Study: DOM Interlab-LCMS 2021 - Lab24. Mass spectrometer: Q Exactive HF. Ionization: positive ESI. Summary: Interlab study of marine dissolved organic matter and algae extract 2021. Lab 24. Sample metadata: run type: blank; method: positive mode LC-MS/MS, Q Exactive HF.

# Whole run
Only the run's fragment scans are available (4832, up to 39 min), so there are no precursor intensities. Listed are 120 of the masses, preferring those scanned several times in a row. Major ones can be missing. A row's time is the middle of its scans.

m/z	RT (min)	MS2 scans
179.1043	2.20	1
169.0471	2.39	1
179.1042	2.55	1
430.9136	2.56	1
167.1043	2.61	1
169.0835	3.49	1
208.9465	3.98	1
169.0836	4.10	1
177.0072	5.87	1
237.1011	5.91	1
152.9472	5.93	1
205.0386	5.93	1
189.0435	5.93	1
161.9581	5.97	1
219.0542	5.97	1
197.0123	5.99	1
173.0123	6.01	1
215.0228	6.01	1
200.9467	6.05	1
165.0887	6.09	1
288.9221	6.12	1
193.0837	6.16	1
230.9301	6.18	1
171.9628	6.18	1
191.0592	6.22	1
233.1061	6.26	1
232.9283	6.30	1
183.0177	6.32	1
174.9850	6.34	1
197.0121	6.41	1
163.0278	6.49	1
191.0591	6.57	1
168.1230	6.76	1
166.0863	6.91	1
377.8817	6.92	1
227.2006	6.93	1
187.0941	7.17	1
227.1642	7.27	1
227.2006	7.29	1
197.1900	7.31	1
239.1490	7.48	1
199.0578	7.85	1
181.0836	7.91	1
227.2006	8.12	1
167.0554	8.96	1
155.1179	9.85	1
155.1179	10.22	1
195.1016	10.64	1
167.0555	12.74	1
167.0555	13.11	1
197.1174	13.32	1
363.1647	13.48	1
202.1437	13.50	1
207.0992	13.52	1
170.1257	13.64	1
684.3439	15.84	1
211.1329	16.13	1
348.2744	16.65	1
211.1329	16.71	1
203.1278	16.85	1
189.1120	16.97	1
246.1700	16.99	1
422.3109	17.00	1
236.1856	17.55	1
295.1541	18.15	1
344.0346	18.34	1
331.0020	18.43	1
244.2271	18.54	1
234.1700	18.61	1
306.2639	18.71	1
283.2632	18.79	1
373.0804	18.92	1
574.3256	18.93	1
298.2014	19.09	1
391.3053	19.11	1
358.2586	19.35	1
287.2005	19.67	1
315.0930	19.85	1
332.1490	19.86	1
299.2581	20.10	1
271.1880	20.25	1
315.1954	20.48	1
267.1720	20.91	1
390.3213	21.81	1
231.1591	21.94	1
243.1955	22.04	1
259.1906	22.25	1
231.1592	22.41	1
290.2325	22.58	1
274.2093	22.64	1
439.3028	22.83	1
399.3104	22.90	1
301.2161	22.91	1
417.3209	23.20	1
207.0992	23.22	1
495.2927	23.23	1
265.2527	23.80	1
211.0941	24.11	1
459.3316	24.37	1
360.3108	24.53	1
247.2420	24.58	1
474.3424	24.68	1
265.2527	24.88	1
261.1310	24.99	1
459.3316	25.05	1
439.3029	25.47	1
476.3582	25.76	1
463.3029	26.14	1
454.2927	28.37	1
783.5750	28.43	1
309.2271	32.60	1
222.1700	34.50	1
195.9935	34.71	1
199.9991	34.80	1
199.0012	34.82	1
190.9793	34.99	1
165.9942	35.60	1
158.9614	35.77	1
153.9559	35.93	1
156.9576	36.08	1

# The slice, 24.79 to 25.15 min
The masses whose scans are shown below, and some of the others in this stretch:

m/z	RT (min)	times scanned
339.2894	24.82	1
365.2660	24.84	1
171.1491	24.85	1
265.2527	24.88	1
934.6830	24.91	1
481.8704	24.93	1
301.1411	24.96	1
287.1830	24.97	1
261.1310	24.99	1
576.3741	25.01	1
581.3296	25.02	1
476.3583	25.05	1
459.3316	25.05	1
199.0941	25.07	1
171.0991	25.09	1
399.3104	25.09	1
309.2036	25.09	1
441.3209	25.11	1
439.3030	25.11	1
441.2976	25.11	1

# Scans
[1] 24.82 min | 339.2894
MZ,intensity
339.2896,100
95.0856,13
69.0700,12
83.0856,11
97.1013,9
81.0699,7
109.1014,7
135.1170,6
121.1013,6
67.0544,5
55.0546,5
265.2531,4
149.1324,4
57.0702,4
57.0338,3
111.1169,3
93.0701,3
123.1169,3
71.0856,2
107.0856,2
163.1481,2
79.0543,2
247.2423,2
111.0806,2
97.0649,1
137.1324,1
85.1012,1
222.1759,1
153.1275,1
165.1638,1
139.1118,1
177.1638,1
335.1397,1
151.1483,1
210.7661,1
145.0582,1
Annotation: C21H39O3+; most likely C21H40O4 as [M+H-H2O]+. No structure assigned. Estimated probability 0.97.
Fragment ions:
  m/z 55.0546 C4H7+
  m/z 57.0338 C3H5O+
  m/z 57.0702 C4H9+
  m/z 67.0544 C5H7+
  m/z 69.0700 C5H9+
  m/z 71.0856 C5H11+
  m/z 79.0543 C6H7+
  m/z 81.0699 C6H9+
  m/z 83.0856 C6H11+
  m/z 85.1012 C6H13+
  m/z 93.0701 C7H9+
  m/z 95.0856 C7H11+
  m/z 97.0649 C6H9O+
  m/z 97.1013 C7H13+
  m/z 107.0856 C8H11+
  m/z 109.1014 C8H13+
  m/z 111.0806 C7H11O+
  m/z 111.1169 C8H15+
  m/z 121.1013 C9H13+
  m/z 123.1169 C9H15+
  m/z 135.1170 C10H15+
  m/z 137.1324 C10H17+
  m/z 139.1118 C9H15O+
  m/z 149.1324 C11H17+ loss of C10H22O3
  m/z 151.1483 C11H19+ loss of C10H20O3
  m/z 153.1275 C10H17O+ loss of C11H22O2
  m/z 163.1481 C12H19+ loss of C9H20O3
  m/z 165.1638 C12H21+ loss of C9H18O3
  m/z 177.1638 C13H21+ loss of C8H18O3
  m/z 247.2423 C18H31+ loss of C3H8O3
  m/z 265.2531 C18H33O+ loss of C3H6O2
  m/z 339.2896 C21H39O3+ (precursor)

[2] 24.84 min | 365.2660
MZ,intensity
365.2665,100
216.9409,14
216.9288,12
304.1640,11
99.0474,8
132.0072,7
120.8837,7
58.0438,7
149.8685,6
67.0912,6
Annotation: Ion formula probably C20H38NaO4+. Another ion of the same compound would help confirm this.

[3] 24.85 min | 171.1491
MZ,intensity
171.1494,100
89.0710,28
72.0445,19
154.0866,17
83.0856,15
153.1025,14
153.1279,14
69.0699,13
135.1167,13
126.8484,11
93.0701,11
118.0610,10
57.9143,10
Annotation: C9H19N2O+; most likely C9H18N2O as [M+H]+. No structure assigned.

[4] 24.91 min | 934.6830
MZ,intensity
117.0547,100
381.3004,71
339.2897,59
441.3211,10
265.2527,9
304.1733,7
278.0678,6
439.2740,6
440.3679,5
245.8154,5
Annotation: Ion formula probably C50H96NO14+. Another ion of the same compound would help confirm this. Estimated probability 0.73.
Fragment ions:
  m/z 117.0547 C5H9O3+
  m/z 265.2527 C18H33O+
  m/z 339.2897 C21H39O3+
  m/z 381.3004 C23H41O4+
  m/z 441.3211 C25H45O6+

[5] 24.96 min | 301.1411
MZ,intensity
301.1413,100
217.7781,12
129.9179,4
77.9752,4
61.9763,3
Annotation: Composition C16H22NaO4+; not identified further. Another ion of the same compound would help confirm this.

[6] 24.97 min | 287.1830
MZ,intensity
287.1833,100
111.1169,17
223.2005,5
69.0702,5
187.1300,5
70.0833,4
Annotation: By mass alone: 111.1169 C8H15+, 69.0702 C5H9+.

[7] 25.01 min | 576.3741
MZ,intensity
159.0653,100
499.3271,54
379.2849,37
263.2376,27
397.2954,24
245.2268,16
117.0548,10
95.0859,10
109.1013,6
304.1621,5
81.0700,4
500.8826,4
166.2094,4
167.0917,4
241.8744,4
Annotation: Tentatively 2,3-diacetyloxypropyl 9,10-diacetyloxyoctadecanoate, CCCCCCCCC(OC(C)=O)C(CCCCCCCC(=O)OCC(COC(C)=O)OC(C)=O)OC(C)=O or a related isomer (C29H50O10, [M+NH4]+). Estimated probability 0.52.
Fragment ions:
  m/z 81.0700 C6H9+
  m/z 95.0859 C7H11+
  m/z 109.1013 C8H13+
  m/z 117.0548 C5H9O3+
  m/z 159.0653 C7H11O4+
  m/z 245.2268 C18H29+
  m/z 263.2376 C18H31O+
  m/z 379.2849 C23H39O4+ loss of C6H15NO6
  m/z 397.2954 C23H41O5+ loss of C6H13NO5
  m/z 499.3271 C27H47O8+ loss of C2H7NO2
Ranked candidates for C29H50O10 [M+NH4]+:
  2,3-diacetyloxypropyl 9,10-diacetyloxyoctadecanoate, CCCCCCCCC(OC(C)=O)C(CCCCCCCC(=O)OCC(COC(C)=O)OC(C)=O)OC(C)=O: 30%
  1,3-diacetyloxypropan-2-yl 9,10-diacetyloxyoctadecanoate, CCCCCCCCC(OC(C)=O)C(CCCCCCCC(=O)OC(COC(C)=O)COC(C)=O)OC(C)=O: 6%
  something else: 64%

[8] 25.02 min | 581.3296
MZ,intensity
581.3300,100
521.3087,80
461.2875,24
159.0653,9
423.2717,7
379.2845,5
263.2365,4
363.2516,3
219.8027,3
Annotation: Appears at about the same time as scan 7, and together they fit one molecule, C29H50O10, as [M+NH4]+ there and [M+Na]+ here. That would make the ion C29H50NaO10+.
Fragment ions:
  m/z 159.0653 C7H11O4+
  m/z 263.2365 C18H31O+
  m/z 363.2516 C20H36NaO4+
  m/z 379.2845 C23H39O4+
  m/z 423.2717 C22H40NaO6+ loss of C7H10O4
  m/z 461.2875 C25H42NaO6+ loss of C4H8O4
  m/z 521.3087 C27H46NaO8+ loss of C2H4O2
  m/z 581.3300 C29H50NaO10+ (precursor)

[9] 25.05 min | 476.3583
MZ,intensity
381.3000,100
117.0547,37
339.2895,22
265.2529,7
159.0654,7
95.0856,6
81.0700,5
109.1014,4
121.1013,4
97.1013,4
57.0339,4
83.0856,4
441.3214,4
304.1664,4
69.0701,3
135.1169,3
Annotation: C25H50NO7+; most likely C25H46O7 as [M+NH4]+. No structure assigned. Estimated probability 0.99.
Fragment ions:
  m/z 81.0700 C6H9+
  m/z 95.0856 C7H11+
  m/z 97.1013 C7H13+
  m/z 109.1014 C8H13+
  m/z 117.0547 C5H9O3+
  m/z 121.1013 C9H13+
  m/z 159.0654 C7H11O4+
  m/z 265.2529 C18H33O+
  m/z 339.2895 C21H39O3+ loss of C4H11NO4
  m/z 381.3000 C23H41O4+
Ranked candidates for C25H46O7 [M+NH4]+:
  CCCCCCCCCCCCCCCC(CC(=O)OC(CO)COC(C)=O)OC(C)=O: 9%
  something else: 91%

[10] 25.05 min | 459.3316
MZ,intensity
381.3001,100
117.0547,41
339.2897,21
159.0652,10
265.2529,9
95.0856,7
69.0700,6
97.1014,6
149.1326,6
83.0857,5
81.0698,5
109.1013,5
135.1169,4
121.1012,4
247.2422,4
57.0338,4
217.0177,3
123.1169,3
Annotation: Elutes with scan 9, and together they fit one molecule, C25H46O7, as [M+NH4]+ there and [M+H]+ here. The ion is then C25H47O7+.
Fragment ions:
  m/z 69.0700 C5H9+
  m/z 81.0698 C6H9+
  m/z 83.0857 C6H11+
  m/z 95.0856 C7H11+
  m/z 97.1014 C7H13+
  m/z 109.1013 C8H13+
  m/z 117.0547 C5H9O3+
  m/z 121.1012 C9H13+
  m/z 135.1169 C10H15+
  m/z 149.1326 C11H17+
  m/z 159.0652 C7H11O4+
  m/z 247.2422 C18H31+
  m/z 265.2529 C18H33O+ loss of C7H14O6
  m/z 339.2897 C21H39O3+ loss of C4H8O4
  m/z 381.3001 C23H41O4+ loss of C2H6O3
Ranked candidates for C25H46O7 [M+H]+:
  CCCCCCCCCCCCCCCC(CC(=O)OC(CO)COC(C)=O)OC(C)=O: 9%
  something else: 91%

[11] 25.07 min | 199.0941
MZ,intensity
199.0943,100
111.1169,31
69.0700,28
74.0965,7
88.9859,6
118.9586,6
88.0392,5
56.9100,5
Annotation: By mass alone: 69.0700 C5H9+.

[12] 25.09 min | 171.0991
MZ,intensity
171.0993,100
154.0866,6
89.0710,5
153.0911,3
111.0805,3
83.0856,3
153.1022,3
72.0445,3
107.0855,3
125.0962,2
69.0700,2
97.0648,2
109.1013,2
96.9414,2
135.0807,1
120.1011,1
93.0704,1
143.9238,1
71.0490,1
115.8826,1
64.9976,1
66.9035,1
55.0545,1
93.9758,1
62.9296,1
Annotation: By mass alone: 97.0648 C6H9O+.

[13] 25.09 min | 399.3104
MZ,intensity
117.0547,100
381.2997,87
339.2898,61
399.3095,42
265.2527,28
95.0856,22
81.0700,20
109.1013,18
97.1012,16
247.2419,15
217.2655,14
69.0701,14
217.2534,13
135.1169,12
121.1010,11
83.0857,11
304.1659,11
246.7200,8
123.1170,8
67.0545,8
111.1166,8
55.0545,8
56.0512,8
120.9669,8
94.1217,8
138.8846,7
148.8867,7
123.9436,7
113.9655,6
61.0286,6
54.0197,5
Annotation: Ion formula probably C23H43O5+.
Fragment ions:
  m/z 55.0545 C4H7+
  m/z 61.0286 C2H5O2+
  m/z 67.0545 C5H7+
  m/z 69.0701 C5H9+
  m/z 81.0700 C6H9+
  m/z 83.0857 C6H11+
  m/z 95.0856 C7H11+
  m/z 97.1012 C7H13+
  m/z 109.1013 C8H13+
  m/z 111.1166 C8H15+
  m/z 117.0547 C5H9O3+
  m/z 121.1010 C9H13+
  m/z 123.1170 C9H15+
  m/z 135.1169 C10H15+
  m/z 247.2419 C18H31+ loss of C5H12O5
  m/z 265.2527 C18H33O+ loss of C5H10O4
  m/z 339.2898 C21H39O3+ loss of C2H4O2
  m/z 381.2997 C23H41O4+ loss of H2O
  m/z 399.3095 C23H43O5+ (precursor)

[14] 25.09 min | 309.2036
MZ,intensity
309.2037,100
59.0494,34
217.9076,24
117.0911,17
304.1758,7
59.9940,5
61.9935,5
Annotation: [M+Na]+ of C16H30O4; best candidate, uncertain: 2,2,4-Trimethyl-1,3-pentadienol diisobutyrate, CC(C)C(=O)OCC(C)(C)C(OC(=O)C(C)C)C(C)C. Another ion of the same compound would help confirm this. Estimated probability 0.60.
Fragment ions:
  m/z 59.0494 C3H7O+
  m/z 117.0911 C6H13O2+ loss of C10H17NaO2
  m/z 309.2037 C16H30NaO4+ (precursor)

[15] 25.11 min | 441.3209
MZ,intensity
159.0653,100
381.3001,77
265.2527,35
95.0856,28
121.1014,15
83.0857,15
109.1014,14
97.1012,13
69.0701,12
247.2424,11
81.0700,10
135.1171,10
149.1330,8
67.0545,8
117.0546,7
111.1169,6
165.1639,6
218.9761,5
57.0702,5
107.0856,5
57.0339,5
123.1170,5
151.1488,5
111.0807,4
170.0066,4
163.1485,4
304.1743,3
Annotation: C25H45O6+; most likely C25H44O6 as [M+H]+. No structure assigned. Estimated probability 0.97.
Fragment ions:
  m/z 57.0339 C3H5O+
  m/z 57.0702 C4H9+
  m/z 67.0545 C5H7+
  m/z 69.0701 C5H9+
  m/z 81.0700 C6H9+
  m/z 83.0857 C6H11+
  m/z 95.0856 C7H11+
  m/z 97.1012 C7H13+
  m/z 107.0856 C8H11+
  m/z 109.1014 C8H13+
  m/z 111.0807 C7H11O+
  m/z 111.1169 C8H15+
  m/z 117.0546 C5H9O3+
  m/z 121.1014 C9H13+
  m/z 123.1170 C9H15+
  m/z 135.1171 C10H15+
  m/z 149.1330 C11H17+
  m/z 151.1488 C11H19+
  m/z 159.0653 C7H11O4+
  m/z 165.1639 C12H21+
  m/z 247.2424 C18H31+ loss of C7H14O6
  m/z 265.2527 C18H33O+ loss of C7H12O5
  m/z 381.3001 C23H41O4+ loss of C2H4O2

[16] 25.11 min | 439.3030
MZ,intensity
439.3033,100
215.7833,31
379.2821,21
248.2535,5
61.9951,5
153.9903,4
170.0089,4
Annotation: Neutral losses: C2H4O2 to 379.2821. By mass alone: 170.0089 C6H4NO5+.

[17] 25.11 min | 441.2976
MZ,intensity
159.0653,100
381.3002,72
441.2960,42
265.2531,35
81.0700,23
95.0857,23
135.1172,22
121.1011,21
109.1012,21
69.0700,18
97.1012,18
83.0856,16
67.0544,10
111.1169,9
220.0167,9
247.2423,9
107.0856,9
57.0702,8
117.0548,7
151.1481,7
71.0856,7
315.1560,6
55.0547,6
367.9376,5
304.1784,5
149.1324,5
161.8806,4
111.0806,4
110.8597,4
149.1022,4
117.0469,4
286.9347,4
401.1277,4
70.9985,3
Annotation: Tentatively Diisononyl phthalate, CC(C)CCCCCCOC(=O)c1ccccc1C(=O)OCCCCCCC(C)C or a related isomer (C26H42O4, [M+Na]+). Another ion of the same compound would help confirm this. Estimated probability 0.54.
Fragment ions:
  m/z 55.0547 C4H7+
  m/z 57.0702 C4H9+
  m/z 67.0544 C5H7+
  m/z 69.0700 C5H9+
  m/z 71.0856 C5H11+
  m/z 81.0700 C6H9+
  m/z 83.0856 C6H11+
  m/z 95.0857 C7H11+
  m/z 97.1012 C7H13+
  m/z 107.0856 C8H11+
  m/z 109.1012 C8H13+
  m/z 111.0806 C7H11O+
  m/z 111.1169 C8H15+
  m/z 117.0548 C5H9O3+
  m/z 121.1011 C9H13+
  m/z 135.1172 C10H15+
  m/z 149.1324 C11H17+
  m/z 151.1481 C11H19+
  m/z 159.0653 C7H11O4+
  m/z 247.2423 C18H31+ loss of C8H11NaO4
  m/z 265.2531 C18H33O+ loss of C8H9NaO3
  m/z 315.1560 C17H24NaO4+ loss of C9H18
  m/z 381.3002 C23H41O4+ loss of C3HNa
  m/z 441.2960 C26H42NaO4+ (precursor)

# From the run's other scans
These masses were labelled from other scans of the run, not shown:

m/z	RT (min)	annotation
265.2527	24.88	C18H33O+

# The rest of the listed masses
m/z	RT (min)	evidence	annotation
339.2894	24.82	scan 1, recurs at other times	probably C21H40O4 [M+H-H2O]+ (perhaps background, or a peak's tail)
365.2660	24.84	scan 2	tentatively C20H38NaO4+
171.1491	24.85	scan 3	probably C9H18N2O [M+H]+
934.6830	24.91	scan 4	tentatively C50H96NO14+
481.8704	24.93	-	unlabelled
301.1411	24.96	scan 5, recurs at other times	probably C16H22NaO4+ (perhaps background, or a peak's tail)
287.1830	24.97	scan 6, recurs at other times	unlabelled (perhaps background, or a peak's tail)
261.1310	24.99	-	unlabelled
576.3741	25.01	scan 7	tentatively 2,3-diacetyloxypropyl 9,10-diacetyloxyoctadecanoate or an isomer, C29H50O10 [M+NH4]+
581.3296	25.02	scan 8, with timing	probably [M+Na]+ of the molecule that gives 576.3741 (C29H50O10)
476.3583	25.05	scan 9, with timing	probably [M+NH4]+ of the molecule that gives 459.3316 (C25H46O7)
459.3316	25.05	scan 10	probably C25H46O7 [M+H]+
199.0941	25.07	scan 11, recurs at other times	unlabelled (perhaps background, or a peak's tail)
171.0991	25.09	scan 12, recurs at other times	unlabelled (perhaps background, or a peak's tail)
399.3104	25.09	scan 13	tentatively C23H43O5+
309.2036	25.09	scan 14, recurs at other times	tentatively 2,2,4-Trimethyl-1,3-pentadienol diisobutyrate, C16H30O4 [M+Na]+, usually a lab contaminant (perhaps background, or a peak's tail)
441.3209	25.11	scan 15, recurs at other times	probably C25H44O6 [M+H]+ (perhaps background, or a peak's tail)
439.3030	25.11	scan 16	unlabelled
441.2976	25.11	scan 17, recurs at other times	tentatively Diisononyl phthalate or an isomer, C26H42O4 [M+Na]+, usually a lab contaminant (perhaps background, or a peak's tail)

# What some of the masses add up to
- At 25.01 min, 2 masses probably come from one molecule, tentatively 2,3-diacetyloxypropyl 9,10-diacetyloxyoctadecanoate or an isomer (C29H50O10): 576.3741 [M+NH4]+ and 581.3296 [M+Na]+.
- At 25.05 min, 2 masses probably come from one molecule, C25H46O7: 459.3316 [M+H]+ and 476.3583 [M+NH4]+.